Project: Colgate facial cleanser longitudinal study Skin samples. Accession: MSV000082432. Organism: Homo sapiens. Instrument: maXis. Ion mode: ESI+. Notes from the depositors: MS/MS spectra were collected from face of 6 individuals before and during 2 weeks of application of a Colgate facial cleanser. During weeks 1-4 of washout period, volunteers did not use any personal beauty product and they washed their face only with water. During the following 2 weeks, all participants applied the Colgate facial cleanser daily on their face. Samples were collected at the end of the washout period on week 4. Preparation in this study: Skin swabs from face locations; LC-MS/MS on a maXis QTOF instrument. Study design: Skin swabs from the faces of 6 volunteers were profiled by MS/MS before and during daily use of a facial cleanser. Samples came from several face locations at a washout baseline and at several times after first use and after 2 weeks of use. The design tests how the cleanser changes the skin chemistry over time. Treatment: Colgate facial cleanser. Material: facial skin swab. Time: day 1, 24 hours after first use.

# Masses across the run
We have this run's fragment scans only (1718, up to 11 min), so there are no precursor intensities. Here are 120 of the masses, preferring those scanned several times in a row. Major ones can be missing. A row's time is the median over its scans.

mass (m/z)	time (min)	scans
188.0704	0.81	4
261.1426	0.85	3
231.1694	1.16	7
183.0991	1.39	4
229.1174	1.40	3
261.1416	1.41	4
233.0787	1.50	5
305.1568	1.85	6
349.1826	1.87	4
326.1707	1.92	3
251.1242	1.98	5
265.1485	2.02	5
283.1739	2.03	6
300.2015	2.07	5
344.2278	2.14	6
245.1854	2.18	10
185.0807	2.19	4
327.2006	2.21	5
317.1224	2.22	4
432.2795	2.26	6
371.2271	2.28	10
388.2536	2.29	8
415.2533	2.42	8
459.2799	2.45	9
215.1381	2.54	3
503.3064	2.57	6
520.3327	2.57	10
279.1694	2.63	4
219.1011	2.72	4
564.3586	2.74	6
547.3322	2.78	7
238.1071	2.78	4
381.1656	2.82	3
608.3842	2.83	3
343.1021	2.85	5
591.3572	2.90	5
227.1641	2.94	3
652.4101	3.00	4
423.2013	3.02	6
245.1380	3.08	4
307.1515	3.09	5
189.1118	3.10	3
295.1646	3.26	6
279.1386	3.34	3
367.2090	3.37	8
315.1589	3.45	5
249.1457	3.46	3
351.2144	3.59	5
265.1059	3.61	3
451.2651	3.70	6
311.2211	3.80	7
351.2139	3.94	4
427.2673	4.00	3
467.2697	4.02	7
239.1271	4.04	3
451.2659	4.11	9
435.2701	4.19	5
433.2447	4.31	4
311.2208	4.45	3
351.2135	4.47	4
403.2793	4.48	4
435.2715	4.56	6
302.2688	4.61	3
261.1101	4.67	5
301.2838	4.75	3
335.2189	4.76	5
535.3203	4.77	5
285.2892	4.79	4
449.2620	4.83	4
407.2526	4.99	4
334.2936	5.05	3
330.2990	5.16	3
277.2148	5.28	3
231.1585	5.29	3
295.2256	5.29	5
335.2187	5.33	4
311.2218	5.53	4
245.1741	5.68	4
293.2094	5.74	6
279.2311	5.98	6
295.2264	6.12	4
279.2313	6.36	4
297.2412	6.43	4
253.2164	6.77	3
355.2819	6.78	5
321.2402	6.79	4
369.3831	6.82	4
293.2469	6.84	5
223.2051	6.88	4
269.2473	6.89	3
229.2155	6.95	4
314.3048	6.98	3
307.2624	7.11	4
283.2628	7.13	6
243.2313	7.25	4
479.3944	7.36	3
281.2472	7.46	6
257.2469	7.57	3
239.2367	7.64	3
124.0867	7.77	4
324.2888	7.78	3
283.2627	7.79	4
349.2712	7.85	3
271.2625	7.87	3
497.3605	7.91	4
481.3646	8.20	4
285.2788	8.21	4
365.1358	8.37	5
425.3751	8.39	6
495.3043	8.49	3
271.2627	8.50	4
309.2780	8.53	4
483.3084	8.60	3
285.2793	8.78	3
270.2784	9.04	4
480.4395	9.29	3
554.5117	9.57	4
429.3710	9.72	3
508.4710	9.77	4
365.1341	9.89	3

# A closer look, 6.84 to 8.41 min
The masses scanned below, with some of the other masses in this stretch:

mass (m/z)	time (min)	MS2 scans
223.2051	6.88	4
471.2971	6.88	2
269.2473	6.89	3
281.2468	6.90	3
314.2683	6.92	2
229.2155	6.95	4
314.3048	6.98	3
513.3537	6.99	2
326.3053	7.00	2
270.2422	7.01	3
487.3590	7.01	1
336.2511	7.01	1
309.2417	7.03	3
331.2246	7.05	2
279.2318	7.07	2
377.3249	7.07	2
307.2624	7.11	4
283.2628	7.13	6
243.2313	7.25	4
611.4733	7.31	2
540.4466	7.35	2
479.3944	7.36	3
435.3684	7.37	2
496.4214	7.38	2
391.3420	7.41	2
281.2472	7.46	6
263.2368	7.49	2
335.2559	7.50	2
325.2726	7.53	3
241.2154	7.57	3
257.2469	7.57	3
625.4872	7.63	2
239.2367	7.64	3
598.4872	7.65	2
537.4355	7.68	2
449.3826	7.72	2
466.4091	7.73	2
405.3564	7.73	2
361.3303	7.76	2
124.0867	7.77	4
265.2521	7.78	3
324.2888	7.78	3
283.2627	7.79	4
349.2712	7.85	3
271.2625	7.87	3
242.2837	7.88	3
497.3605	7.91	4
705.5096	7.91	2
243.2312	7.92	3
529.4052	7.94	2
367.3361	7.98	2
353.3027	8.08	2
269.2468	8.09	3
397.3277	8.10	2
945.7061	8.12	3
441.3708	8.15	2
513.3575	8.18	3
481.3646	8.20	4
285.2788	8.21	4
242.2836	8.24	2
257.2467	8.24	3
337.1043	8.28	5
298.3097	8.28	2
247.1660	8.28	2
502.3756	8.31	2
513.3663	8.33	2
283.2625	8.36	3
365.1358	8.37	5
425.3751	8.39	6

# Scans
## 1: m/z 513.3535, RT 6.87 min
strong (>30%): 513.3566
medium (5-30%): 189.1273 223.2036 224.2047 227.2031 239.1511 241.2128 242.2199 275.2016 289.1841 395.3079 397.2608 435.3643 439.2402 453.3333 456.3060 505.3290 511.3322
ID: Precursor loses C2H4O2 to 453.3333. Best ion formula, uncertain: C30H50NaO5+. This scan alone may not settle the call.

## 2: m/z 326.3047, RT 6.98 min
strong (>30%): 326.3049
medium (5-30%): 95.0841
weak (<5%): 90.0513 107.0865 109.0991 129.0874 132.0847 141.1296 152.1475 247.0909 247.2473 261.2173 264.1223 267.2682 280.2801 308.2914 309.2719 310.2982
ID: Likely formula C20H39NO2 ([M+H]+, ion C20H40NO2+).

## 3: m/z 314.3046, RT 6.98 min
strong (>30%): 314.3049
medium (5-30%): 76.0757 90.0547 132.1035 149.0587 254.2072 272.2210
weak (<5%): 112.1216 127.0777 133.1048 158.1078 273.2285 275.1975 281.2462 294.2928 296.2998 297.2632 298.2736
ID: Best ion formula, uncertain: C19H40NO2+. This scan alone may not settle the call.

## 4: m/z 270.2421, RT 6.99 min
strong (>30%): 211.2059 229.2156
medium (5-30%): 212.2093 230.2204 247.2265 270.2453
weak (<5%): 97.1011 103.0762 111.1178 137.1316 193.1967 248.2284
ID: Best ion formula, uncertain: C16H32NO2+. Estimated probability 0.84.

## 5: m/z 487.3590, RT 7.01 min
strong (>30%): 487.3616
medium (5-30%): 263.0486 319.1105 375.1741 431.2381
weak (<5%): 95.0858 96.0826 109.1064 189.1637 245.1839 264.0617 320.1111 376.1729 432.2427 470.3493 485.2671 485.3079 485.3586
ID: Best ion formula, uncertain: C25H52NaO7+. This ion alone may not settle the call.

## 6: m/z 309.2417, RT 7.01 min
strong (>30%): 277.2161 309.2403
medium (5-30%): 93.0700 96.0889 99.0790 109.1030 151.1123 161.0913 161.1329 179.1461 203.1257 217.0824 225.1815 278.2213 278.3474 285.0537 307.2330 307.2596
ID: Precursor loses CH4O to 277.2161. Likely formula C19H32O3 ([M+H]+, ion C19H33O3+). Estimated probability 0.81.

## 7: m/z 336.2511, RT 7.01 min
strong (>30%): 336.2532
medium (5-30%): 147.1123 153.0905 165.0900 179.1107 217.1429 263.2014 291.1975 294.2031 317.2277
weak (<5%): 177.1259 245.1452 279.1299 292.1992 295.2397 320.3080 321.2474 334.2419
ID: Precursor loses C3H6 to 294.2031. Best ion formula, uncertain: C20H34NO3+. This scan alone may not settle the call.

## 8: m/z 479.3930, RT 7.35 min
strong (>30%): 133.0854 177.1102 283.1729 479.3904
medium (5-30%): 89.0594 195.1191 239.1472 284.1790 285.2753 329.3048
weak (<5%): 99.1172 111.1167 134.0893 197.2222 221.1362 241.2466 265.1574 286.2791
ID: Likely formula C26H54O7 ([M+H]+, ion C26H55O7+). Estimated probability 0.98. Likely class: Organooxygen compounds.
Candidates for C26H54O7 [M+H]+, with the chance of each: 3,6,9,12,15,18-Hexaoxadotriacontan-1-ol, CCCCCCCCCCCCCCOCCOCCOCCOCCOCCOCCO: 47%; other: 53%

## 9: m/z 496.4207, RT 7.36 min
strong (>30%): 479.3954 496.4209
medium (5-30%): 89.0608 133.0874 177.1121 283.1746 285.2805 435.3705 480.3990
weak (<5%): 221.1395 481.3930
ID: Appears at about the same time as scan 8, and together they fit one molecule, C26H54O7, as [M+H]+ there and [M+NH4]+ here. Precursor loses NH3 to 479.3954. Tentatively 3,6,9,12,15,18-Hexaoxadotriacontan-1-ol, CCCCCCCCCCCCCCOCCOCCOCCOCCOCCOCCO or a related isomer (C26H54O7, [M+NH4]+). Estimated probability 0.67. Likely class: Organooxygen compounds.

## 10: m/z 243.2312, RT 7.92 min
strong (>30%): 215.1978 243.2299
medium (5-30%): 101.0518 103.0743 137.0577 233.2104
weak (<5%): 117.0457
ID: Likely formula C15H30O2 ([M+H]+, ion C15H31O2+).

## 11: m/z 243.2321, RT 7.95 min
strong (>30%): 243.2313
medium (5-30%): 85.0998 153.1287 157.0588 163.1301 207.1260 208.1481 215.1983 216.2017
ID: Likely formula C15H30O2 ([M+H]+, ion C15H31O2+).

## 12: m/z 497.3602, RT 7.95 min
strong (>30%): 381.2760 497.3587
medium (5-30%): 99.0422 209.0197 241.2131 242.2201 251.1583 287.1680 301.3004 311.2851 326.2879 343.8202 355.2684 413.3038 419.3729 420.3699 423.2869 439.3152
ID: Composition C30H50NaO4+; not identified further. This scan alone may not settle the call.

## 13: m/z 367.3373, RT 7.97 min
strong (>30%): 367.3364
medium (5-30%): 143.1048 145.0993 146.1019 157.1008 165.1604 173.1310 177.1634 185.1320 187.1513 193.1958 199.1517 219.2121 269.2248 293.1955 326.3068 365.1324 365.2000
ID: Composition C27H43+; not identified further. This scan alone may not settle the call.

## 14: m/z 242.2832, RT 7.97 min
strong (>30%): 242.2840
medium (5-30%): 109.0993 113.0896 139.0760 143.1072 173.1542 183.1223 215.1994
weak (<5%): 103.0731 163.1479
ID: Best ion formula, uncertain: C16H36N+.

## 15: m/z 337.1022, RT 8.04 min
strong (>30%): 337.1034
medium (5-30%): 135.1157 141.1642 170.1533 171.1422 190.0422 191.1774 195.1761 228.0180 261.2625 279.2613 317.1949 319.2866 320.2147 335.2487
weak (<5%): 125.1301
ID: Best ion formula, uncertain: C18H18NaO5+. This scan alone may not settle the call.

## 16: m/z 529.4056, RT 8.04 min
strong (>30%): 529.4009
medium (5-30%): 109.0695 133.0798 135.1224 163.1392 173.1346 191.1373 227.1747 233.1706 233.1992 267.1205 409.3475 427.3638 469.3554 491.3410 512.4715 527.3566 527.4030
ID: Best ion formula, uncertain: C28H58NaO7+. This ion alone may not settle the call. Some main peaks are unassigned, so the spectrum may be mixed.

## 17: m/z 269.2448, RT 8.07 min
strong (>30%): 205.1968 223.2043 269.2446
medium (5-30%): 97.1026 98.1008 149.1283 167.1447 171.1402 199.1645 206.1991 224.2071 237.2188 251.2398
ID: Precursor loses CH4O to 237.2188. Composition C17H33O2+; not identified further. This scan alone may not settle the call.

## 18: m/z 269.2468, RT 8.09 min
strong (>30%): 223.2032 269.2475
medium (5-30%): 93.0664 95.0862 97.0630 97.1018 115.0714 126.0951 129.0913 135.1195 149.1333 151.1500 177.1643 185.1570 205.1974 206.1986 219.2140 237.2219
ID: Precursor loses C2H6O to 223.2032. Likely formula C17H32O2 ([M+H]+, ion C17H33O2+).

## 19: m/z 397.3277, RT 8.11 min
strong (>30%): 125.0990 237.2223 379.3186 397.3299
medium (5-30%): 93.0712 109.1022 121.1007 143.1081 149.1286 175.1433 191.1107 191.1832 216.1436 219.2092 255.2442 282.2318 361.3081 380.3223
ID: Precursor loses H2O to 379.3186, 2 H2O to 361.3081. Best ion formula, uncertain: C24H45O4+. This scan alone may not settle the call.

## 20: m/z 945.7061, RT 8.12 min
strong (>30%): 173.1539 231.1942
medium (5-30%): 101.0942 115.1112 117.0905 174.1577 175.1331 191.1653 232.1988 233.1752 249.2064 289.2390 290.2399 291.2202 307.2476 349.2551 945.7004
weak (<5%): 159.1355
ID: Best ion formula, uncertain: C49H101O16+. Estimated probability 0.53.
Candidates for C49H100O16 [M+H]+, with the chance of each: CCCCOC(C)COC(C)COC(C)COC(C)COC(C)COC(C)COC(C)COC(C)COC(C)COC(C)COC(C)COC(C)COC(C)COC(C)COC(C)CO: 11%; CCCCOCC(C)OCC(C)OCC(C)OCC(C)OCC(C)OCC(C)OCC(C)OCC(C)OCC(C)OCC(C)OCC(C)OCC(C)OCC(C)OCC(C)OCC(C)O (in silico): 7%; CC(C)COC(C)COC(C)COC(C)COC(C)COC(C)COC(C)COC(C)COC(C)COC(C)COC(C)COC(C)COC(C)COC(C)COC(C)COC(C)CO: 6%; other: 76%

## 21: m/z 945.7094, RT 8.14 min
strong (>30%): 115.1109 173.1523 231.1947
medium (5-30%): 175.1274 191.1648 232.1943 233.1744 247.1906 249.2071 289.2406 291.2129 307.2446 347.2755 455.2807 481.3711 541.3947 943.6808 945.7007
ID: Best ion formula, uncertain: C49H101O16+. Estimated probability 0.53.
Candidates for C49H100O16 [M+H]+, with the chance of each: CCCCOC(C)COC(C)COC(C)COC(C)COC(C)COC(C)COC(C)COC(C)COC(C)COC(C)COC(C)COC(C)COC(C)COC(C)COC(C)CO: 11%; CCCCOCC(C)OCC(C)OCC(C)OCC(C)OCC(C)OCC(C)OCC(C)OCC(C)OCC(C)OCC(C)OCC(C)OCC(C)OCC(C)OCC(C)OCC(C)O (in silico): 7%; CC(C)COC(C)COC(C)COC(C)COC(C)COC(C)COC(C)COC(C)COC(C)COC(C)COC(C)COC(C)COC(C)COC(C)COC(C)COC(C)CO: 6%; other: 76%

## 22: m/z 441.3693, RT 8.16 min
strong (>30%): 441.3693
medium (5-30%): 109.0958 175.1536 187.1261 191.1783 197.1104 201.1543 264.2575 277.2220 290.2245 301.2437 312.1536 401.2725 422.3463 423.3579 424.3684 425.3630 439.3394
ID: Precursor loses H2O to 423.3579. Composition C30H49O2+; not identified further. This scan alone may not settle the call.

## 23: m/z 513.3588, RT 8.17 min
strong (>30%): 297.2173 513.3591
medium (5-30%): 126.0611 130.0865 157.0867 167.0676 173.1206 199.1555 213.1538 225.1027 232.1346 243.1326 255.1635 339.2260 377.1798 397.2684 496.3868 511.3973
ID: Best ion formula, uncertain: C32H49O5+. This scan alone may not settle the call. Some main peaks are unassigned, so the spectrum may be mixed.

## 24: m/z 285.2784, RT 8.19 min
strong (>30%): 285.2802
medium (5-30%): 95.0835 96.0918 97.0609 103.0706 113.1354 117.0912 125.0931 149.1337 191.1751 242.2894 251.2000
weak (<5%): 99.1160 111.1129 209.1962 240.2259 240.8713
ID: Best ion formula, uncertain: C18H37O2+. This scan alone may not settle the call.

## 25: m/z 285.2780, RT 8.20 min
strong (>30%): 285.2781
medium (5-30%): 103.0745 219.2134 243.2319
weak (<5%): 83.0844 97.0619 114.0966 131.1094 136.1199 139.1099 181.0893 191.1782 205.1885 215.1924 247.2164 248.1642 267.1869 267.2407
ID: Precursor loses C3H6 to 243.2319. Likely formula C18H36O2 ([M+H]+, ion C18H37O2+).

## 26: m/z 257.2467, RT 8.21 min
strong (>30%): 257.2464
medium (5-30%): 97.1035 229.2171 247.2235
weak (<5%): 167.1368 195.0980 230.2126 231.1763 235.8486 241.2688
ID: Composition C16H33O2+; not identified further. This scan alone may not settle the call.

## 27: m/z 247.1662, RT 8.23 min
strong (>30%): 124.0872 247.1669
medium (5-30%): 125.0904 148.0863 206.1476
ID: Composition C12H19N6+; not identified further. This scan alone may not settle the call. Estimated probability 0.94.

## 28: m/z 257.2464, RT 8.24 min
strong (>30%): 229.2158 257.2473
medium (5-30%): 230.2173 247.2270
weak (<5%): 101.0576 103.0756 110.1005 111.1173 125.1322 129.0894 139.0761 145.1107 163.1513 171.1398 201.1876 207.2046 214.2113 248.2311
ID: Precursor loses C2H4 to 229.2158. Tentatively Ethyl myristate, CCCCCCCCCCCCCC(=O)OCC or a related isomer (C16H32O2, [M+H]+). Estimated probability 0.68. Likely class: Fatty Acyls.

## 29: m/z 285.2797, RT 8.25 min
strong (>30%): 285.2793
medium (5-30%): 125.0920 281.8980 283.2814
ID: Best ion formula, uncertain: C18H37O2+.

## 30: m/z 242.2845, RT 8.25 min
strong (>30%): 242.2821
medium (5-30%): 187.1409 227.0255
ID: Best ion formula, uncertain: C16H36N+. This scan alone may not settle the call.

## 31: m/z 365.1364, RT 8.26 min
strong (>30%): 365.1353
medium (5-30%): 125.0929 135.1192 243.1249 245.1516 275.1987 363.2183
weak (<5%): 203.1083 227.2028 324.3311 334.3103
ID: Best ion formula, uncertain: C20H22NaO5+. This scan alone may not settle the call.

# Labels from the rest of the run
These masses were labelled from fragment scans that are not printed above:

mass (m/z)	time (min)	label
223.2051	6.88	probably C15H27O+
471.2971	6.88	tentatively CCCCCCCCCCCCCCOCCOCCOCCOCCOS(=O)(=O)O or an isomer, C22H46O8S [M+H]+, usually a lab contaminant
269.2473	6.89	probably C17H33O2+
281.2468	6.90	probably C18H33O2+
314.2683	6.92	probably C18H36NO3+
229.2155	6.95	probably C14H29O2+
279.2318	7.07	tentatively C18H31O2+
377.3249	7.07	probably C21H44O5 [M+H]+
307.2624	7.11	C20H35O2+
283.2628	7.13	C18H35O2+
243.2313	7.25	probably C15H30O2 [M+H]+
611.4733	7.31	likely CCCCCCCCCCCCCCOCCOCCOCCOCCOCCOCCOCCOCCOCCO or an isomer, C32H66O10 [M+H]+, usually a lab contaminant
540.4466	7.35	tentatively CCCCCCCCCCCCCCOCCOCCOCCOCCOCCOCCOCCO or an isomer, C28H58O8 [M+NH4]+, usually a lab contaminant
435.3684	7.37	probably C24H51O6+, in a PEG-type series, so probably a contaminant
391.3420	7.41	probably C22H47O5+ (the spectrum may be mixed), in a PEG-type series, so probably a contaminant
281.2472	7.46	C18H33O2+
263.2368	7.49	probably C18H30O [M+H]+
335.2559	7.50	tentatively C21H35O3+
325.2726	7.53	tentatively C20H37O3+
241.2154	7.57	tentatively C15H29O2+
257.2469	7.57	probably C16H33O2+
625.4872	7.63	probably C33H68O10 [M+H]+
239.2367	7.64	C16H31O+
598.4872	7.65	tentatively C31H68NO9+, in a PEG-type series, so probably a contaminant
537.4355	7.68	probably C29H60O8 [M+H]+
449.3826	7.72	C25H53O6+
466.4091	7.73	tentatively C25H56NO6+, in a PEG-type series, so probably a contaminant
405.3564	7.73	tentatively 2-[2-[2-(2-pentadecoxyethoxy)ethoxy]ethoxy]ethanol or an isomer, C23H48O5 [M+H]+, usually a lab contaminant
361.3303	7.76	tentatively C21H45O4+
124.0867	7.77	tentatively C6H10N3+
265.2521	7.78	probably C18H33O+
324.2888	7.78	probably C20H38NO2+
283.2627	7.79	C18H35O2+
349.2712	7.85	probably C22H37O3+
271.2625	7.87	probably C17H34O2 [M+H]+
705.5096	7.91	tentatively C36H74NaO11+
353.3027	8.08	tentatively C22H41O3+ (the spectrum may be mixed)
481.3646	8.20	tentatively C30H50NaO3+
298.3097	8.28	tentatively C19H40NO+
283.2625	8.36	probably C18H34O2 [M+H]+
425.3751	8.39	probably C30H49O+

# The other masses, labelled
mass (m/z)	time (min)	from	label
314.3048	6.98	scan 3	tentatively C19H40NO2+
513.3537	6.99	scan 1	tentatively C30H50NaO5+
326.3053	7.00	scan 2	probably C20H39NO2 [M+H]+
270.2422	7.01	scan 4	tentatively C16H32NO2+
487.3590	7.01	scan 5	tentatively C25H52NaO7+, in a PEG-type series, so probably a contaminant
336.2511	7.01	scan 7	tentatively C20H34NO3+
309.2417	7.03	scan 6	probably C19H32O3 [M+H]+
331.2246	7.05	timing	probably [M+Na]+ of the molecule that gives 309.2417 (C19H32O3)
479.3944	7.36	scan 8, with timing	probably [M+H]+ of the molecule that gives 496.4214 (tentatively 3,6,9,12,15,18-Hexaoxadotriacontan-1-ol or an isomer), usually a lab contaminant
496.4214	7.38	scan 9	tentatively 3,6,9,12,15,18-Hexaoxadotriacontan-1-ol or an isomer, C26H54O7 [M+NH4]+, usually a lab contaminant
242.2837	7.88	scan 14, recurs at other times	tentatively C16H36N+ (perhaps background, or a peak's tail)
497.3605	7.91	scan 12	probably C30H50NaO4+
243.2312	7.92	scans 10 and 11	probably C15H30O2 [M+H]+
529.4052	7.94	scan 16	tentatively C28H58NaO7+ (the spectrum may be mixed)
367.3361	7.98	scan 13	probably C27H43+
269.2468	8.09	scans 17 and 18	probably C17H32O2 [M+H]+
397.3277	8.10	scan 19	tentatively C24H45O4+
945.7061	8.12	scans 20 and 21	tentatively C49H101O16+
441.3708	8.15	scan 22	probably C30H49O2+
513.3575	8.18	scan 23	tentatively C32H49O5+ (the spectrum may be mixed)
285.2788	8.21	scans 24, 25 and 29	probably C18H36O2 [M+H]+
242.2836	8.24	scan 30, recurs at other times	tentatively C16H36N+ (perhaps background, or a peak's tail)
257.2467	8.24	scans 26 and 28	tentatively Ethyl myristate or an isomer, C16H32O2 [M+H]+
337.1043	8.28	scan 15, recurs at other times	tentatively C18H18NaO5+ (perhaps background, or a peak's tail)
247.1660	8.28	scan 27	probably C12H19N6+
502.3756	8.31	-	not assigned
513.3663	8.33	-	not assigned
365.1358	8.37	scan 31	tentatively C20H22NaO5+

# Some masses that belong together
- At 7.03 min, 2 masses probably come from one molecule, C19H32O3: 309.2417 [M+H]+ and 331.2246 [M+Na]+.
- At 7.38 min, 2 masses probably come from one molecule, tentatively 3,6,9,12,15,18-Hexaoxadotriacontan-1-ol or an isomer (C26H54O7), usually a lab contaminant: 496.4214 [M+NH4]+ and 479.3944 [M+H]+.